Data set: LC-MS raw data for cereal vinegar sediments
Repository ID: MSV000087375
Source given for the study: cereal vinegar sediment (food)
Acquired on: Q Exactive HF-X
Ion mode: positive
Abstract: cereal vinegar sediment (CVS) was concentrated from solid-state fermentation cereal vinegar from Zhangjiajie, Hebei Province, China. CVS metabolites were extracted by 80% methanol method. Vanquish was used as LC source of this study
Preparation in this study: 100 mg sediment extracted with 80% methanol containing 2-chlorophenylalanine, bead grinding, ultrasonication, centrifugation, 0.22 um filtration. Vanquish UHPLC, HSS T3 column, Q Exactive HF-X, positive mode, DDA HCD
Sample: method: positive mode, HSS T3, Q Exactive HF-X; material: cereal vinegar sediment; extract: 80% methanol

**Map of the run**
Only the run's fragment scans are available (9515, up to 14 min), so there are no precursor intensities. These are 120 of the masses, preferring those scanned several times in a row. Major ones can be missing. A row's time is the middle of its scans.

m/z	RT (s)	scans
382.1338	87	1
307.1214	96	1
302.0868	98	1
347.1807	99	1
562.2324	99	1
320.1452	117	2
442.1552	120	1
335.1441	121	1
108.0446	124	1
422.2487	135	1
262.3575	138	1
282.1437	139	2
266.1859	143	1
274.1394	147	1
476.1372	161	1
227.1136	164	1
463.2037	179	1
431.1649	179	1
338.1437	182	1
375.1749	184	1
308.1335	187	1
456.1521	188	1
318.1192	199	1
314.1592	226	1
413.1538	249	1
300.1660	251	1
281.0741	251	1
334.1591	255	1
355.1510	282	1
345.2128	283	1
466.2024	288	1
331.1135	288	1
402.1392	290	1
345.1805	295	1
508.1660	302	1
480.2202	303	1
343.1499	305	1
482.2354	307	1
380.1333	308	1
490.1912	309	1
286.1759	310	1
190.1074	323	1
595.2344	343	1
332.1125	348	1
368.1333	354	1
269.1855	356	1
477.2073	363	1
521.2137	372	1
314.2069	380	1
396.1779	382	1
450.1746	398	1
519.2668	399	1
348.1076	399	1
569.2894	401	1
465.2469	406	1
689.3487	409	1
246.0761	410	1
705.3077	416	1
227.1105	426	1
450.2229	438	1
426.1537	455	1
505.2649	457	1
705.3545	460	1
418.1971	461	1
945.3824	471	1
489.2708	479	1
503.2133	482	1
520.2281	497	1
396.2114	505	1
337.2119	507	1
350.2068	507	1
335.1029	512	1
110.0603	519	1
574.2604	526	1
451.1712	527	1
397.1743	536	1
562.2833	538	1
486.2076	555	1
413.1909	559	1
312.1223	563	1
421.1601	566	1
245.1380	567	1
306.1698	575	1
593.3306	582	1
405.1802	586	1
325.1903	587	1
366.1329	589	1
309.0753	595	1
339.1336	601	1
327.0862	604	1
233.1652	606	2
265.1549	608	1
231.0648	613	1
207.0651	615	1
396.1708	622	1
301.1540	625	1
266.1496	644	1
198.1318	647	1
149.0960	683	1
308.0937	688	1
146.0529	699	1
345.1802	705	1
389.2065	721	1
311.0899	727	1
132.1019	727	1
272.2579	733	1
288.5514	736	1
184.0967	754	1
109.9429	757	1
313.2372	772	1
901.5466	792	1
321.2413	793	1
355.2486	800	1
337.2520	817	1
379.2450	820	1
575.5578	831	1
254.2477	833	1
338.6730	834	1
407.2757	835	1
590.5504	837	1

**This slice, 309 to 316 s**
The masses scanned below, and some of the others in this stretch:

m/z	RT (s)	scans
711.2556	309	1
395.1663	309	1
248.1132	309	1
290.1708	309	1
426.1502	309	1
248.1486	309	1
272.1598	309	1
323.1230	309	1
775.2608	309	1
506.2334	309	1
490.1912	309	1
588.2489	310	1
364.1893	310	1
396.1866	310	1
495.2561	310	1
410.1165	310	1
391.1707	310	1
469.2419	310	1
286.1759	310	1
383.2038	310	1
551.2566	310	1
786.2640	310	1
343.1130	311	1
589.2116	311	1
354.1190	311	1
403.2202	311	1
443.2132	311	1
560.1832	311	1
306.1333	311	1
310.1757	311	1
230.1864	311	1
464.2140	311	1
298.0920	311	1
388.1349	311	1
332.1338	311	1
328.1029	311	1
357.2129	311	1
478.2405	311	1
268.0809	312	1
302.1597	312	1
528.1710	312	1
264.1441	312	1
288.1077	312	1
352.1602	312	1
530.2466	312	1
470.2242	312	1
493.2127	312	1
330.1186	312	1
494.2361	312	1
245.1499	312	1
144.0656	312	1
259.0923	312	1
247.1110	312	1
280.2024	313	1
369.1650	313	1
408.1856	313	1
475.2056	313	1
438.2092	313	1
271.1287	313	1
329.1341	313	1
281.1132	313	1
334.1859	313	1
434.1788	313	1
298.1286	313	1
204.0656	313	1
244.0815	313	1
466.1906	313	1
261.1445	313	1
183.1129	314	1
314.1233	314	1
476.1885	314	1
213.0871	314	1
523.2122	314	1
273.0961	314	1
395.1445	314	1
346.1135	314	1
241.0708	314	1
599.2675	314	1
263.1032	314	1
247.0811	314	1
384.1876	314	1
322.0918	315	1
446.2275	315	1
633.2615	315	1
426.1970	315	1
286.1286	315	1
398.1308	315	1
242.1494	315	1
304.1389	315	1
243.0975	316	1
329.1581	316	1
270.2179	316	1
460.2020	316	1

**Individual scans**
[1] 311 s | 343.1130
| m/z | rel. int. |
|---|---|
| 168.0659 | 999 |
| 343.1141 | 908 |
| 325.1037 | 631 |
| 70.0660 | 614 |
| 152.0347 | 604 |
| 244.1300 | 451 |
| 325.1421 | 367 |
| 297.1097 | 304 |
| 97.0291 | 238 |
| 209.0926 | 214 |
Ion formula C14H19N2O8+; adduct and structure open. Confidence 0.96.
Peak assignments: 343.1141 = precursor; 325.1037 = C14H17N2O7+ (H2O lost); 297.1097 = C13H17N2O6+ (CH2O2 lost); 209.0926 = C10H13N2O3+ (C4H6O5 lost); 168.0659 = C8H10NO3+ (C6H9NO5 lost); 152.0347 = C7H6NO3+ (C7H13NO5 lost); 97.0291 = C5H5O2+; 70.0660 = C4H8N+

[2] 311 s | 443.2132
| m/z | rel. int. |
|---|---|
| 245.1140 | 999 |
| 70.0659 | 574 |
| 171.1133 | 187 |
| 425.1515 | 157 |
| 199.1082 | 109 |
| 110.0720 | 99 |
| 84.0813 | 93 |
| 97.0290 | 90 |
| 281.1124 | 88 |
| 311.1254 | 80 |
Likely formula C19H30N4O8 ([M+H]+, ion C19H31N4O8+). Confidence 0.99. Class: Polypeptides.
Peak assignments: 311.1254 = C14H19N2O6+ (C5H12N2O2 lost); 245.1140 = C10H17N2O5+ (C9H14N2O3 lost); 199.1082 = C9H15N2O3+; 171.1133 = C8H15N2O2+; 110.0720 = C5H8N3+; 97.0290 = C5H5O2+; 84.0813 = C5H10N+; 70.0659 = C4H8N+

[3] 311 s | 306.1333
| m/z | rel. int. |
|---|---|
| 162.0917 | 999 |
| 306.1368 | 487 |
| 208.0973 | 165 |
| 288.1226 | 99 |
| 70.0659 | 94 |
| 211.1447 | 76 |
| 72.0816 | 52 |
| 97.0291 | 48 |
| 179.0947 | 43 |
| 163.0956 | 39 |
Ion formula C16H20NO5+; adduct and structure open. Confidence 0.99.
Peak assignments: 306.1368 = precursor; 208.0973 = C11H14NO3+ (C5H6O2 lost); 162.0917 = C10H12NO+ (C6H8O4 lost); 97.0291 = C5H5O2+; 72.0816 = C4H10N+; 70.0659 = C4H8N+

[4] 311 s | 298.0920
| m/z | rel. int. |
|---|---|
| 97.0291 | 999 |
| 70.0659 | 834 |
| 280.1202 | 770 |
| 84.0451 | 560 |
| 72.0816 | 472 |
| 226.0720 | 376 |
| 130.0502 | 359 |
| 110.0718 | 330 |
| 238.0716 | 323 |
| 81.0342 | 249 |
Ion formula C13H16NO7+; adduct and structure open. Confidence 0.97.
Peak assignments: 238.0716 = C11H12NO5+ (C2H4O2 lost); 226.0720 = C10H12NO5+ (C3H4O2 lost); 130.0502 = C5H8NO3+ (C8H8O4 lost); 97.0291 = C5H5O2+; 84.0451 = C4H6NO+; 81.0342 = C5H5O+; 72.0816 = C4H10N+; 70.0659 = C4H8N+

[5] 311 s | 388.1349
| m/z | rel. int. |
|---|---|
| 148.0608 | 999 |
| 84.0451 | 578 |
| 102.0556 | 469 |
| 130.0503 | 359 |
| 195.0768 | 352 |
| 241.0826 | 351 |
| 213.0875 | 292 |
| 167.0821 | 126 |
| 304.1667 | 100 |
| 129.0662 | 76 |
Likely formula C15H21N3O9 ([M+H]+, ion C15H22N3O9+). Confidence 0.92.
Ranked candidates: 15% O=C(O)CCC(NC(=O)C(CCC(=O)O)NC(=O)C1CCC(=O)N1)C(=O)O as [M+H]+ (in silico); 11% H-Glu-Glu-Glu-OH, NC(CCC(=O)O)C(=O)NC(CCC(=O)O)C(=O)NC(CCC(=O)O)C(=O)O as [M+H-H2O]+; 74% other
Peak assignments: 241.0826 = C10H13N2O5+ (C5H9NO4 lost); 213.0875 = C9H13N2O4+ (C6H9NO5 lost); 195.0768 = C9H11N2O3+ (C6H11NO6 lost); 167.0821 = C8H11N2O2+; 148.0608 = C5H10NO4+; 130.0503 = C5H8NO3+; 129.0662 = C5H9N2O2+; 102.0556 = C4H8NO2+; 84.0451 = C4H6NO+

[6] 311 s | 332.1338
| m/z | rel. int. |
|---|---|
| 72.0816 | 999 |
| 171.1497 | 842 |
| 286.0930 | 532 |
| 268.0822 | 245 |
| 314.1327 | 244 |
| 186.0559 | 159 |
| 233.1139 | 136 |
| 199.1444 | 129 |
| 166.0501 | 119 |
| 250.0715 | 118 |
Tentative composition C14H22NO8+. Another ion of the same compound would help confirm this. Confidence 0.65.
Peak assignments: 286.0930 = C12H16NO7+ (C2H6O lost); 268.0822 = C12H14NO6+; 250.0715 = C12H12NO5+; 186.0559 = C11H8NO2+; 166.0501 = C8H8NO3+ (C6H14O5 lost); 72.0816 = C4H10N+

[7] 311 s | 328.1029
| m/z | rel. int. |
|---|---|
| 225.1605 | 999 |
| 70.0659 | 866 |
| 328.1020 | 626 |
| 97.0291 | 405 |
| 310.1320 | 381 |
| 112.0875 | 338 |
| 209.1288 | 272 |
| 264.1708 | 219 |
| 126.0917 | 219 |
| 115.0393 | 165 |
Tentative composition C14H18NO8+. The call may need more than this one scan.

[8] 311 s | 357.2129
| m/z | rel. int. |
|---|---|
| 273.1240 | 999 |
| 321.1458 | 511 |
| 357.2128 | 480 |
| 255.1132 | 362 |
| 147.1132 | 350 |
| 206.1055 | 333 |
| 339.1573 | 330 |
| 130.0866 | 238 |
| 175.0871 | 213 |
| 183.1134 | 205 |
Fragments with one fitting formula: 147.1132 C6H15N2O2+, 130.0866 C6H12NO2+.

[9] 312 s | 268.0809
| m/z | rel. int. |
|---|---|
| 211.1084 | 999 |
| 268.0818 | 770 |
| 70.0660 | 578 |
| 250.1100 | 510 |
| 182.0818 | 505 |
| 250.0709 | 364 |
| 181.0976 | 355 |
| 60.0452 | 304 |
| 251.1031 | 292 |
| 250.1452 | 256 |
Neutral losses: H2O to 250.0709, C3H2O3 to 182.0818. Fragments with one fitting formula: 70.0660 C4H8N+, 60.0452 C2H6NO+. Commonly read as 70.0660 (proline immonium), though other structures fit.

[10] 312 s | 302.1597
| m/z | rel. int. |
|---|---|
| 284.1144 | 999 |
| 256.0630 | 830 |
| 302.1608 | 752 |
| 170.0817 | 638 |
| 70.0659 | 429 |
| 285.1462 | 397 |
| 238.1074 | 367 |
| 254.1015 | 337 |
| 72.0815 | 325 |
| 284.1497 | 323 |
Ion formula C14H24NO6+; adduct and structure open. A better scan would help confirm this.

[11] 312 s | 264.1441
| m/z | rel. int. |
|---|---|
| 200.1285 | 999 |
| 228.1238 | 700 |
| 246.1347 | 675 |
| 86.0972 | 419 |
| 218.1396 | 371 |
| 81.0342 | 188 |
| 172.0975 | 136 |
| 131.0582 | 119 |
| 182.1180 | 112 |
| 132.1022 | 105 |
Likely formula C11H21NO6 ([M+H]+, ion C11H22NO6+). Confidence 0.95.
Ranked candidates for C11H21NO6 [M+H]+: 42% CC(C)CC(NCC(=O)C(O)C(O)CO)C(=O)O; 6% CC(C)CC(NCC1(O)OCC(O)C1O)C(=O)O (in silico); 4% CCC(C)C(NCC(=O)C(O)C(O)CO)C(=O)O; 48% other
Peak assignments: 246.1347 = C11H20NO5+ (H2O lost); 228.1238 = C11H18NO4+ (2 H2O lost); 218.1396 = C10H20NO4+ (CH2O2 lost); 200.1285 = C10H18NO3+ (CH2O2 + H2O lost); 182.1180 = C10H16NO2+; 172.0975 = C8H14NO3+ (C3H8O3 lost); 132.1022 = C6H14NO2+ (C5H8O4 lost); 86.0972 = C5H12N+ (C6H10O6 lost); 81.0342 = C5H5O+

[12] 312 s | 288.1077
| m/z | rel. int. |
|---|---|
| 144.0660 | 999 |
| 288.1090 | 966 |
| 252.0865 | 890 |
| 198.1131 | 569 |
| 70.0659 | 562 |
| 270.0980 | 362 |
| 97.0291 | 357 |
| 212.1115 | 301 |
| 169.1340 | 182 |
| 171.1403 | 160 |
Tentative composition C12H18NO7+. Confidence 0.87.
Peak assignments: 288.1090 = precursor; 270.0980 = C12H16NO6+ (H2O lost); 198.1131 = C10H16NO3+ (C2H2O4 lost); 144.0660 = C6H10NO3+ (C6H8O4 lost); 97.0291 = C5H5O2+ (C7H13NO5 lost); 70.0659 = C4H8N+

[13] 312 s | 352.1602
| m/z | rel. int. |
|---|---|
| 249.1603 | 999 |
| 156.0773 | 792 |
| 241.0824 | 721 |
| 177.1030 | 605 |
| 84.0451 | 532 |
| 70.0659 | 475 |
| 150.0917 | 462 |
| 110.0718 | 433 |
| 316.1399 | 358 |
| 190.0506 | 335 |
Neutral losses: 2 H2O to 316.1399. Fragments with one fitting formula: 156.0773 C6H10N3O2+, 150.0917 C9H12NO+, 110.0718 C5H8N3+, 84.0451 C4H6NO+, 70.0659 C4H8N+. Commonly read as 110.0718 (histidine immonium), 84.0451 (glutamate or glutamine fragment), 70.0659 (proline immonium), though other structures fit.

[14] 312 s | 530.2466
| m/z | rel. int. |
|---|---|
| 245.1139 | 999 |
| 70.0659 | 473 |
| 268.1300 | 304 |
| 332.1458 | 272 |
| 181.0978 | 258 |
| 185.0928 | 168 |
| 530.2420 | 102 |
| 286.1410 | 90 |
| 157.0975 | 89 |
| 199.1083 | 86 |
Tentative formulas, best first: C20H41N3O11P+ 0.62. The first would be C20H40N3O11P as [M+H]+. Assuming C20H41N3O11P+: assigned product ions: 332.1458 C13H22N3O7+, 286.1410 C12H20N3O5+, 268.1300 C12H18N3O4+, 245.1139 C10H17N2O5+, 199.1083 C9H15N2O3+, 185.0928 C8H13N2O3+, 181.0978 C9H13N2O2+, 157.0975 C7H13N2O2+, 70.0659 C4H8N+.

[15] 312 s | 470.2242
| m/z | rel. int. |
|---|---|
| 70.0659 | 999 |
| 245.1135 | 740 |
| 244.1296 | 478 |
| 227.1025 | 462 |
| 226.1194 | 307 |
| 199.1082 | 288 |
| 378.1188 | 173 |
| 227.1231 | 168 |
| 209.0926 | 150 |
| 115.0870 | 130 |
Likely formula C20H31N5O8 ([M+H]+, ion C20H32N5O8+). Confidence 1.00. Class: Polypeptides.
Peak assignments: 245.1135 = C10H17N2O5+; 244.1296 = C10H18N3O4+; 227.1025 = C8H13N5O3+•; 226.1194 = C10H16N3O3+; 209.0926 = C10H13N2O3+; 199.1082 = C9H15N2O3+; 115.0870 = C5H11N2O+; 70.0659 = C4H8N+

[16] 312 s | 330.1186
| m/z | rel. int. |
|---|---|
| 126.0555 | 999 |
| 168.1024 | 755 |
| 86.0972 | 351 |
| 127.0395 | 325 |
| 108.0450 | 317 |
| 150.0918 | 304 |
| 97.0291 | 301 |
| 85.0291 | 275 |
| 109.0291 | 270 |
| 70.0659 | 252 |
Likely formula C14H19NO8 ([M+H]+, ion C14H20NO8+). Confidence 0.93.
Peak assignments: 168.1024 = C9H14NO2+ (C5H6O6 lost); 150.0918 = C9H12NO+ (C5H8O7 lost); 127.0395 = C6H7O3+; 126.0555 = C6H8NO2+; 109.0291 = C6H5O2+; 108.0450 = C6H6NO+; 97.0291 = C5H5O2+; 86.0972 = C5H12N+; 85.0291 = C4H5O2+; 70.0659 = C4H8N+

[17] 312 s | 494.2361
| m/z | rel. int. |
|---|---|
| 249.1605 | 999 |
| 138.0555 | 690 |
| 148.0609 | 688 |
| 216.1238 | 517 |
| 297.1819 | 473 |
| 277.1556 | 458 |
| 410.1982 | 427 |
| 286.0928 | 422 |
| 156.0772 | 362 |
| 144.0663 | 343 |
Fragments with one fitting formula: 156.0772 C6H10N3O2+, 144.0663 C6H10NO3+, 138.0555 C7H8NO2+.

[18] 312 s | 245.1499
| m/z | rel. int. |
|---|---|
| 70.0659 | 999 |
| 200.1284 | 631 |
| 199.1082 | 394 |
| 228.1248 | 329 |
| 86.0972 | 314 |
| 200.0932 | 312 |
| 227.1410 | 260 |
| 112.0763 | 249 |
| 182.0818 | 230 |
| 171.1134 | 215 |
Tentative composition C11H21N2O4+. Confidence 0.72.
Peak assignments: 228.1248 = C11H18NO4+ (NH3 lost); 227.1410 = C11H19N2O3+ (H2O lost); 200.1284 = C10H18NO3+ (CH3NO lost); 200.0932 = C9H14NO4+ (C2H7N lost); 199.1082 = C9H15N2O3+ (C2H6O lost); 182.0818 = C9H12NO3+; 171.1134 = C8H15N2O2+ (C3H6O2 lost); 112.0763 = C6H10NO+ (C5H11NO3 lost); 86.0972 = C5H12N+ (C6H9NO4 lost); 70.0659 = C4H8N+ (C7H13NO4 lost)

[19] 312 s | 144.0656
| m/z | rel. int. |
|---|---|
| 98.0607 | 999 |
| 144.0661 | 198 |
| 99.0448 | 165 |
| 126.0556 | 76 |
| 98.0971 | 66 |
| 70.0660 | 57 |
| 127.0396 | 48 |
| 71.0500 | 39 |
Ion formula C6H10NO3+; adduct and structure open. Possibly formed in the source. Confidence 1.00.
Peak assignments: 144.0661 = precursor; 127.0396 = C6H7O3+ (NH3 lost); 126.0556 = C6H8NO2+ (H2O lost); 99.0448 = C5H7O2+ (CH3NO lost); 98.0607 = C5H8NO+ (CH2O2 lost); 70.0660 = C4H8N+ (C2H2O3 lost)

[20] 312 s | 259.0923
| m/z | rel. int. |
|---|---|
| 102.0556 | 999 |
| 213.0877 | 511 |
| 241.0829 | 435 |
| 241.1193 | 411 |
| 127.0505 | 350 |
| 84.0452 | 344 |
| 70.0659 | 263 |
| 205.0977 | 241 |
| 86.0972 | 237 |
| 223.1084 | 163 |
Ion formula C10H15N2O6+; adduct and structure open. Confidence 0.97. Class: Carboxylic acids and derivatives.
Peak assignments: 241.0829 = C10H13N2O5+ (H2O lost); 213.0877 = C9H13N2O4+ (CH2O2 lost); 127.0505 = C5H7N2O2+ (C5H8O4 lost); 102.0556 = C4H8NO2+ (C6H7NO4 lost); 86.0972 = C5H12N+ (C5H3NO6 lost); 84.0452 = C4H6NO+ (C6H9NO5 lost); 70.0659 = C4H8N+ (C6H7NO6 lost)

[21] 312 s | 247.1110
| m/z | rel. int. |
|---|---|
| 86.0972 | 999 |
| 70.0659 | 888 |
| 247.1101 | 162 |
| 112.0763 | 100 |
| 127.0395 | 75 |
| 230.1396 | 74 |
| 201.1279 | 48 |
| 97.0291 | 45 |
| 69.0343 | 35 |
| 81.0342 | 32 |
Tentative composition C10H19N2O3S+. Confidence 0.57. Class: Carboxylic acids and derivatives.
Ranked candidates for C10H18N2O3S [M+H]+: 20% Prolyl-Methionine, CSCCC(NC(=O)C1CCCN1)C(=O)O; 80% other
Peak assignments: 247.1101 = precursor; 127.0395 = C6H7O3+ (C4H12N2S lost); 112.0763 = C6H10NO+ (C4H9NO2S lost); 97.0291 = C5H5O2+ (C5H14N2OS lost); 86.0972 = C5H12N+ (C5H7NO3S lost); 70.0659 = C4H8N+ (C6H11NO3S lost)

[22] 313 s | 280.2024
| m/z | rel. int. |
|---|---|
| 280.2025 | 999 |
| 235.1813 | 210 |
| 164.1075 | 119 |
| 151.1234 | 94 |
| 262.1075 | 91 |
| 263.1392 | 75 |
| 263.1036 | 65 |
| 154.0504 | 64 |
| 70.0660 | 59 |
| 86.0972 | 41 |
Neutral losses: CH3NO to 235.1813. Fragments with one fitting formula: 164.1075 C10H14NO+, 151.1234 C9H15N2+, 86.0972 C5H12N+, 70.0660 C4H8N+. Commonly read as 86.0972 (leucine or isoleucine immonium), 70.0660 (proline immonium), though other structures fit.

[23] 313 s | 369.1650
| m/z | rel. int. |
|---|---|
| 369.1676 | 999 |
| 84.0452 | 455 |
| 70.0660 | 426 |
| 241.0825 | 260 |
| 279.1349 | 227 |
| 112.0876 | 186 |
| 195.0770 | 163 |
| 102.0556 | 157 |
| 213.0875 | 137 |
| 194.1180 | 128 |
Tentative composition C17H25N2O7+. Confidence 0.54.
Peak assignments: 369.1676 = precursor; 279.1349 = C14H19N2O4+ (C3H6O3 lost); 241.0825 = C10H13N2O5+ (C7H12O2 lost); 213.0875 = C9H13N2O4+ (C8H12O3 lost); 195.0770 = C9H11N2O3+ (C8H14O4 lost); 194.1180 = C11H16NO2+ (C6H9NO5 lost); 102.0556 = C4H8NO2+; 84.0452 = C4H6NO+; 70.0660 = C4H8N+

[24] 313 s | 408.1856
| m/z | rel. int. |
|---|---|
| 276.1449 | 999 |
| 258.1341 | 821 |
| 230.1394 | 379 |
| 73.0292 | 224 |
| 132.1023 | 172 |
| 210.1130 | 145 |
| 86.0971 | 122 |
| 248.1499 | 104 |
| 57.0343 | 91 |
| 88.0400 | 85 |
Ion formula C17H30NO10+; adduct and structure open. Confidence 0.98.
Peak assignments: 276.1449 = C12H22NO6+ (C5H8O4 lost); 258.1341 = C12H20NO5+ (C5H10O5 lost); 248.1499 = C11H22NO5+ (C6H8O5 lost); 230.1394 = C11H20NO4+ (C6H10O6 lost); 210.1130 = C11H16NO3+ (C6H14O7 lost); 132.1023 = C6H14NO2+; 88.0400 = C3H6NO2+; 86.0971 = C5H12N+; 73.0292 = C3H5O2+; 57.0343 = C3H5O+

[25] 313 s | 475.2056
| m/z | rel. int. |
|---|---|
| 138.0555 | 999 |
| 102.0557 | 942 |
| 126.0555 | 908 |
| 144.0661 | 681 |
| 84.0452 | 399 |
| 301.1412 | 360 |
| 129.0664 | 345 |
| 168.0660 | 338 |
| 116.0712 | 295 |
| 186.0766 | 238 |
Ion formula C19H31N4O10+; adduct and structure open. Confidence 0.99. Class: Carboxylic acids and derivatives.
Ranked candidates: 23% (NAM)-Aq, CC(=O)NC1C(O)OC(CO)C(O)C1OC(C)C(=O)NC(C)C(=O)NC(CCC(=O)O)C(N)=O as [M+H-H2O]+; 8% CC(=O)NC1C2OCC(O2)C(O)C1OC(C)C(=O)NC(C)C(=O)NC(CCC(=O)O)C(N)=O as [M+H]+ (in silico); 3% CC(=O)NC(C=O)C(OC(C)C(=O)NC(C)C(=O)NC(CCC(=O)O)C(N)=O)C(O)C(O)CO as [M+H-H2O]+; 66% other
Peak assignments: 301.1412 = C13H21N2O6+ (C6H10N2O4 lost); 186.0766 = C8H12NO4+; 168.0660 = C8H10NO3+; 144.0661 = C6H10NO3+; 138.0555 = C7H8NO2+; 129.0664 = C5H9N2O2+; 126.0555 = C6H8NO2+; 116.0712 = C5H10NO2+; 102.0557 = C4H8NO2+; 84.0452 = C4H6NO+

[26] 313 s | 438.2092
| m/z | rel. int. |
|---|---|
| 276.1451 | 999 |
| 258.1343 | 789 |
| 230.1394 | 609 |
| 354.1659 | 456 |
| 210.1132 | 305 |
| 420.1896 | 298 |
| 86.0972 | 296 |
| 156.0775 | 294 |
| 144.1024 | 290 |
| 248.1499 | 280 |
Fragments with one fitting formula: 156.0775 C6H10N3O2+, 144.1024 C7H14NO2+, 86.0972 C5H12N+. Commonly read as 86.0972 (leucine or isoleucine immonium), though other structures fit.

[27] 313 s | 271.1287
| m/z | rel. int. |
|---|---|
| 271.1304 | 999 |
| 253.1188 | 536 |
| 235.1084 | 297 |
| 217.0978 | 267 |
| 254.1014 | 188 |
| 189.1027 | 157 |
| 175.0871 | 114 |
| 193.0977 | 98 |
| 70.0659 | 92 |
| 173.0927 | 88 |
Ion formula C12H19N2O5+; adduct and structure open. Confidence 0.99.
Peak assignments: 271.1304 = precursor; 253.1188 = C12H17N2O4+ (H2O lost); 235.1084 = C12H15N2O3+ (2 H2O lost); 217.0978 = C12H13N2O2+ (3 H2O lost); 193.0977 = C10H13N2O2+ (C2H6O3 lost); 189.1027 = C11H13N2O+; 175.0871 = C10H11N2O+; 173.0927 = C7H13N2O3+ (C5H6O2 lost); 70.0659 = C4H8N+

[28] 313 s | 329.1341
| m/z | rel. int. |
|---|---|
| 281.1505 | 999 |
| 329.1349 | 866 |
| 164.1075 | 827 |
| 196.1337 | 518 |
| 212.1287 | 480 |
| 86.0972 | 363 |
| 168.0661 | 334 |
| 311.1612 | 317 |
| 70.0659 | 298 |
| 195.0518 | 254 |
Tentative composition C14H21N2O7+. Possibly formed in the source. Confidence 0.72.
Peak assignments: 329.1349 = precursor; 212.1287 = C11H18NO3+ (C3H3NO4 lost); 196.1337 = C11H18NO2+ (C3H3NO5 lost); 168.0661 = C8H10NO3+ (C6H11NO4 lost); 164.1075 = C10H14NO+ (C4H7NO6 lost); 86.0972 = C5H12N+; 70.0659 = C4H8N+

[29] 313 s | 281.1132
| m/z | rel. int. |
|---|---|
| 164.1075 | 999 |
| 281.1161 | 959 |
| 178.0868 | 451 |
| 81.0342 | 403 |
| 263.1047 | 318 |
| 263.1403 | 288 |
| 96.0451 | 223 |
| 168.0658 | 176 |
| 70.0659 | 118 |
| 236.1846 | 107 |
Ion formula C13H17N2O5+; adduct and structure open. Confidence 1.00.
Peak assignments: 281.1161 = precursor; 263.1047 = C13H15N2O4+ (H2O lost); 178.0868 = C10H12NO2+ (C3H5NO3 lost); 168.0658 = C8H10NO3+ (C5H7NO2 lost); 164.1075 = C10H14NO+ (C3H3NO4 lost); 96.0451 = C5H6NO+ (C8H11NO4 lost); 81.0342 = C5H5O+; 70.0659 = C4H8N+

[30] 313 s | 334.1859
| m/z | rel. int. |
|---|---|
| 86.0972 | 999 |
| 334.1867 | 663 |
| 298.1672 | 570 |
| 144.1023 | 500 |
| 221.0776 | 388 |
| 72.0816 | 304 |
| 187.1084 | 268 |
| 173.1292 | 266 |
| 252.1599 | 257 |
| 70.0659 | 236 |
Tentative composition C15H28NO7+. Confidence 0.81.
Peak assignments: 334.1867 = precursor; 298.1672 = C15H24NO5+ (2 H2O lost); 252.1599 = C14H22NO3+; 144.1023 = C7H14NO2+ (C8H14O5 lost); 86.0972 = C5H12N+; 72.0816 = C4H10N+; 70.0659 = C4H8N+

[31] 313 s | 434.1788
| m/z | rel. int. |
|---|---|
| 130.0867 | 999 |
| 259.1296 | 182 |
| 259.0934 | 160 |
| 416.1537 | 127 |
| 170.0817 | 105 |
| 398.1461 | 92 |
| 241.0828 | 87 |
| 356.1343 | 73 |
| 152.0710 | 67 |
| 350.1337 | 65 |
Fragments with one fitting formula: 170.0817 C8H12NO3+, 152.0710 C8H10NO2+, 130.0867 C6H12NO2+.

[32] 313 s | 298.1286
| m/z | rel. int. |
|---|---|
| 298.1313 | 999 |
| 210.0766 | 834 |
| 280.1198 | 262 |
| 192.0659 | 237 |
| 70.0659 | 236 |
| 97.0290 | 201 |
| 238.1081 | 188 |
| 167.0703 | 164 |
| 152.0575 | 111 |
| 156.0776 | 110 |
Tentative composition C14H20NO6+. Confidence 0.83.
Peak assignments: 298.1313 = precursor; 280.1198 = C14H18NO5+ (H2O lost); 238.1081 = C12H16NO4+ (C2H4O2 lost); 210.0766 = C10H12NO4+ (C4H8O2 lost); 192.0659 = C10H10NO3+ (C4H10O3 lost); 167.0703 = C9H11O3+ (C5H9NO3 lost); 97.0290 = C5H5O2+; 70.0659 = C4H8N+

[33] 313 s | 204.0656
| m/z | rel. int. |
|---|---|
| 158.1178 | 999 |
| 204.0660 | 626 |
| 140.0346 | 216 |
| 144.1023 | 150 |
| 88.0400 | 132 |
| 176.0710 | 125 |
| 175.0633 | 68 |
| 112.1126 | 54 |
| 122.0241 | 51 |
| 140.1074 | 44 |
Tentative composition C11H10NO3+. The call may need more than this one scan.

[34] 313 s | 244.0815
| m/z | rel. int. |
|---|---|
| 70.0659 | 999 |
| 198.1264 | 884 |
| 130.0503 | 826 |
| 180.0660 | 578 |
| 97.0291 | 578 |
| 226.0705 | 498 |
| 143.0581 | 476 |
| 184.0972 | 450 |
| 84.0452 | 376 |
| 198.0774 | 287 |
Likely formula C10H13NO6 ([M+H]+, ion C10H14NO6+). Confidence 0.95. Class: Carboxylic acids and derivatives.
Peak assignments: 198.0774 = C9H12NO4+ (CH2O2 lost); 180.0660 = C9H10NO3+ (CH2O2 + H2O lost); 130.0503 = C5H8NO3+ (C5H6O3 lost); 97.0291 = C5H5O2+ (C5H9NO4 lost); 84.0452 = C4H6NO+ (C6H8O5 lost); 70.0659 = C4H8N+ (C6H6O6 lost)

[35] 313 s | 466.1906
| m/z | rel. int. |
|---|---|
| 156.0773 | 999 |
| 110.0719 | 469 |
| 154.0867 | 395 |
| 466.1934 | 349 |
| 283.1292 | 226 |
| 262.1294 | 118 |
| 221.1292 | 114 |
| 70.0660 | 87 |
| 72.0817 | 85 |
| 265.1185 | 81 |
Fragments with one fitting formula: 156.0773 C6H10N3O2+, 154.0867 C8H12NO2+, 110.0719 C5H8N3+, 70.0660 C4H8N+. Commonly read as 110.0719 (histidine immonium), though other structures fit.

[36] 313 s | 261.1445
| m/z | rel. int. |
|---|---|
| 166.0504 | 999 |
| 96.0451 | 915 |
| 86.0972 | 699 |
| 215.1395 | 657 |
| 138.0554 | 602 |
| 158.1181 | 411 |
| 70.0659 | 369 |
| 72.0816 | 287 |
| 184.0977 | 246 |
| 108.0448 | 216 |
Likely formula C11H20N2O5 ([M+H]+, ion C11H21N2O5+). Confidence 0.83. Class: Carboxylic acids and derivatives.
Peak assignments: 215.1395 = C10H19N2O3+ (CH2O2 lost); 184.0977 = C9H14NO3+ (C2H7NO2 lost); 166.0504 = C8H8NO3+; 158.1181 = C8H16NO2+ (C3H5NO3 lost); 138.0554 = C7H8NO2+; 108.0448 = C6H6NO+; 96.0451 = C5H6NO+ (C6H15NO4 lost); 86.0972 = C5H12N+ (C6H9NO5 lost); 72.0816 = C4H10N+ (C7H11NO5 lost); 70.0659 = C4H8N+ (C7H13NO5 lost)

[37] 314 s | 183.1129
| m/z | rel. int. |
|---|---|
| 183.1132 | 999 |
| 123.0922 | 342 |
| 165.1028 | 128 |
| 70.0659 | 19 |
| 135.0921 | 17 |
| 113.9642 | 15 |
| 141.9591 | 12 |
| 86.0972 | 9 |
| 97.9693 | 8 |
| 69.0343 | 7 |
Ion formula C9H15N2O2+; adduct and structure open. Confidence 0.99. Class: Azoles.
Peak assignments: 183.1132 = precursor; 165.1028 = C9H13N2O+ (H2O lost); 135.0921 = C8H11N2+ (CH4O2 lost); 123.0922 = C7H11N2+ (C2H4O2 lost); 70.0659 = C4H8N+ (C5H7NO2 lost)

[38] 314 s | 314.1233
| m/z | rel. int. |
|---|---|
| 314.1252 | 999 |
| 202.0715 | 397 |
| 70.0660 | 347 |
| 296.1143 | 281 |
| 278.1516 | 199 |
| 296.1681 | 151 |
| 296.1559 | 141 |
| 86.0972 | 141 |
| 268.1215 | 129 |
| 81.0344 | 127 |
Tentative composition C14H20NO7+. Confidence 0.72.
Peak assignments: 314.1252 = precursor; 296.1143 = C14H18NO6+ (H2O lost); 202.0715 = C8H12NO5+ (C6H8O2 lost); 86.0972 = C5H12N+; 81.0344 = C5H5O+; 70.0660 = C4H8N+

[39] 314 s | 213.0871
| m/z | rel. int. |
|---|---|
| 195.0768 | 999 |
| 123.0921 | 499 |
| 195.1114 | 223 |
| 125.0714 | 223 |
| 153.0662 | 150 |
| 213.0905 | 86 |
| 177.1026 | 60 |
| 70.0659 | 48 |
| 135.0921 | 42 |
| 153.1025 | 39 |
Ion formula C9H13N2O4+; adduct and structure open. Confidence 0.99.
Peak assignments: 213.0905 = precursor; 195.0768 = C9H11N2O3+ (H2O lost); 153.0662 = C7H9N2O2+ (C2H4O2 lost); 135.0921 = C8H11N2+ (CH2O4 lost); 125.0714 = C6H9N2O+ (C3H4O3 lost); 123.0921 = C7H11N2+ (C2H2O4 lost); 70.0659 = C4H8N+ (C5H5NO4 lost)

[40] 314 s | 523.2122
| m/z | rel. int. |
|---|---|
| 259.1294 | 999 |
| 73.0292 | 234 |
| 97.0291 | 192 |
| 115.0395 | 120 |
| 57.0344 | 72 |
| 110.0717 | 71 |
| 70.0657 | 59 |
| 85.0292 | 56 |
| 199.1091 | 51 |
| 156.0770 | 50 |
Fragments with one fitting formula: 156.0770 C6H10N3O2+, 115.0395 C5H7O3+, 110.0717 C5H8N3+, 97.0291 C5H5O2+, 85.0292 C4H5O2+, 73.0292 C3H5O2+, 70.0657 C4H8N+.

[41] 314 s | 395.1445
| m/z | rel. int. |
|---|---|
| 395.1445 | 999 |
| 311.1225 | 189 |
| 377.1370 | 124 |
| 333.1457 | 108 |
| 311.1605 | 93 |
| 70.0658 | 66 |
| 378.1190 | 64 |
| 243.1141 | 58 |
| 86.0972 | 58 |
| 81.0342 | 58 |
Tentative composition C18H23N2O8+. Confidence 0.56.
Peak assignments: 395.1445 = precursor; 378.1190 = C18H20NO8+ (NH3 lost); 377.1370 = C18H21N2O7+ (H2O lost); 333.1457 = C17H21N2O5+ (CH2O3 lost); 311.1605 = C15H23N2O5+ (C3O3 lost); 243.1141 = C14H15N2O2+ (C4H8O6 lost); 86.0972 = C5H12N+; 81.0342 = C5H5O+; 70.0658 = C4H8N+

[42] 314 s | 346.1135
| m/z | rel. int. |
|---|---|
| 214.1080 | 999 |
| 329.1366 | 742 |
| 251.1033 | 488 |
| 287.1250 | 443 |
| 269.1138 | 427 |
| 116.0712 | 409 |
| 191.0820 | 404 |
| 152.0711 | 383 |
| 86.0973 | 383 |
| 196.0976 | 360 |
Fragments with one fitting formula: 152.0711 C8H10NO2+, 116.0712 C5H10NO2+, 86.0973 C5H12N+. Commonly read as 86.0973 (leucine or isoleucine immonium), though other structures fit.

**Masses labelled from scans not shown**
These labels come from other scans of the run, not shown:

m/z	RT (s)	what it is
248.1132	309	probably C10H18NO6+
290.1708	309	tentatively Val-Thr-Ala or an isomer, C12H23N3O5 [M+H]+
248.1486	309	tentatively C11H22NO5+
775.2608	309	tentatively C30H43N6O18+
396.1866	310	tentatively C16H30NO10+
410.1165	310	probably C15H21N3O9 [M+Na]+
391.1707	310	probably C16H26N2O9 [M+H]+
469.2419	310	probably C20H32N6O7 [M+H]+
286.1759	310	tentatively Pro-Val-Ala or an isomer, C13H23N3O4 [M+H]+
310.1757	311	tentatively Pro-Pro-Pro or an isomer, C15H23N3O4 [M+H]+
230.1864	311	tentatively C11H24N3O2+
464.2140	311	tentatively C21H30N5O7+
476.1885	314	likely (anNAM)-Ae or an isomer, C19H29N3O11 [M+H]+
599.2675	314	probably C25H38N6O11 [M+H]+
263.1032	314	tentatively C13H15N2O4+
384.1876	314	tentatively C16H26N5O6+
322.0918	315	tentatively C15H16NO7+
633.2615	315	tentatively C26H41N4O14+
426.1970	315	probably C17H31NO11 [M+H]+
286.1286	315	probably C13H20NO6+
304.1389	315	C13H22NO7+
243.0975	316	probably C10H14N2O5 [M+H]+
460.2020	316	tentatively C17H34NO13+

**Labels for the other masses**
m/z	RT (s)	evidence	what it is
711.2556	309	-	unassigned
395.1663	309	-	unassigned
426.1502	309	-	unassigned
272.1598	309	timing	probably [M+H-H2O]+ of the molecule that gives 290.1708 (tentatively Val-Thr-Ala or an isomer)
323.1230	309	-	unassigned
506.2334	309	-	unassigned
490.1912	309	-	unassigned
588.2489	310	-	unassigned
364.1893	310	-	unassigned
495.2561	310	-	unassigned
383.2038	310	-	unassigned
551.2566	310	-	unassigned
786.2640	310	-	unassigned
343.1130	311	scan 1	C14H19N2O8+
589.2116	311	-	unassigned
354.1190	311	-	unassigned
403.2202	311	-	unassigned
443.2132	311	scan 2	probably C19H30N4O8 [M+H]+
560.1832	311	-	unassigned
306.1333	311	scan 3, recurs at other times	C16H20NO5+ (perhaps background, or a peak's tail)
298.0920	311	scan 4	C13H16NO7+
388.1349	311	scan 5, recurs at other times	probably C15H21N3O9 [M+H]+ (perhaps background, or a peak's tail)
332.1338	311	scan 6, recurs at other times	tentatively C14H22NO8+ (perhaps background, or a peak's tail)
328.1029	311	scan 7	tentatively C14H18NO8+
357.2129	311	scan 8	unassigned
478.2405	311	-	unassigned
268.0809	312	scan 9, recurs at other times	unassigned (perhaps background, or a peak's tail)
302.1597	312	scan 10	probably C14H24NO6+
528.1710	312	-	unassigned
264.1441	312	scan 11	probably C11H21NO6 [M+H]+
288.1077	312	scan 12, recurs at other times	tentatively C12H18NO7+ (perhaps background, or a peak's tail)
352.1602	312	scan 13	unassigned
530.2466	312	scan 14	unassigned
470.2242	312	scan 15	probably C20H31N5O8 [M+H]+
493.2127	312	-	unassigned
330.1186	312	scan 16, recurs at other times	probably C14H19NO8 [M+H]+ (perhaps background, or a peak's tail)
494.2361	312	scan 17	unassigned
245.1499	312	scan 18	tentatively C11H21N2O4+
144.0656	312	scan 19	C6H10NO3+
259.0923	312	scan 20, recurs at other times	C10H15N2O6+ (perhaps background, or a peak's tail)
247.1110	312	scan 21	tentatively C10H19N2O3S+
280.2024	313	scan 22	unassigned
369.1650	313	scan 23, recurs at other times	tentatively C17H25N2O7+ (perhaps background, or a peak's tail)
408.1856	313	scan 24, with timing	probably [M+H-H2O]+ of the molecule that gives 426.1970 (C17H31NO11)
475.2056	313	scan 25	C19H31N4O10+
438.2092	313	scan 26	unassigned
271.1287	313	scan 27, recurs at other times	C12H19N2O5+ (perhaps background, or a peak's tail)
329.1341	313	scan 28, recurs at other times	tentatively C14H21N2O7+ (perhaps background, or a peak's tail)
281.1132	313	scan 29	C13H17N2O5+
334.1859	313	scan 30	tentatively C15H28NO7+
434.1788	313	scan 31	unassigned
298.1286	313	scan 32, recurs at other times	tentatively C14H20NO6+ (perhaps background, or a peak's tail)
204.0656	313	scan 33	tentatively C11H10NO3+
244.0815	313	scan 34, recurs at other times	probably C10H13NO6 [M+H]+ (perhaps background, or a peak's tail)
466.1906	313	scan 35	unassigned
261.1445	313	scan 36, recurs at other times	probably C11H20N2O5 [M+H]+ (perhaps background, or a peak's tail)
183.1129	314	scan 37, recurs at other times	C9H15N2O2+ (perhaps background, or a peak's tail)
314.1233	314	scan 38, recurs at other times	tentatively C14H20NO7+ (perhaps background, or a peak's tail)
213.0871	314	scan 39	C9H13N2O4+
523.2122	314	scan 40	unassigned
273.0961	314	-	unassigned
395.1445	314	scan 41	tentatively C18H23N2O8+
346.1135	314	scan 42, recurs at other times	unassigned (perhaps background, or a peak's tail)
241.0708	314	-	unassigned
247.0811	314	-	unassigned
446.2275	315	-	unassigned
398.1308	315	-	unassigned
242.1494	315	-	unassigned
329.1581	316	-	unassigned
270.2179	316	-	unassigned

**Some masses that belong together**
- At 309 s, 2 masses probably come from one molecule, tentatively Val-Thr-Ala or an isomer (C12H23N3O5): 290.1708 [M+H]+ and 272.1598 [M+H-H2O]+.
- At 315 s, 2 masses probably come from one molecule, C17H31NO11: 426.1970 [M+H]+ and 408.1856 [M+H-H2O]+.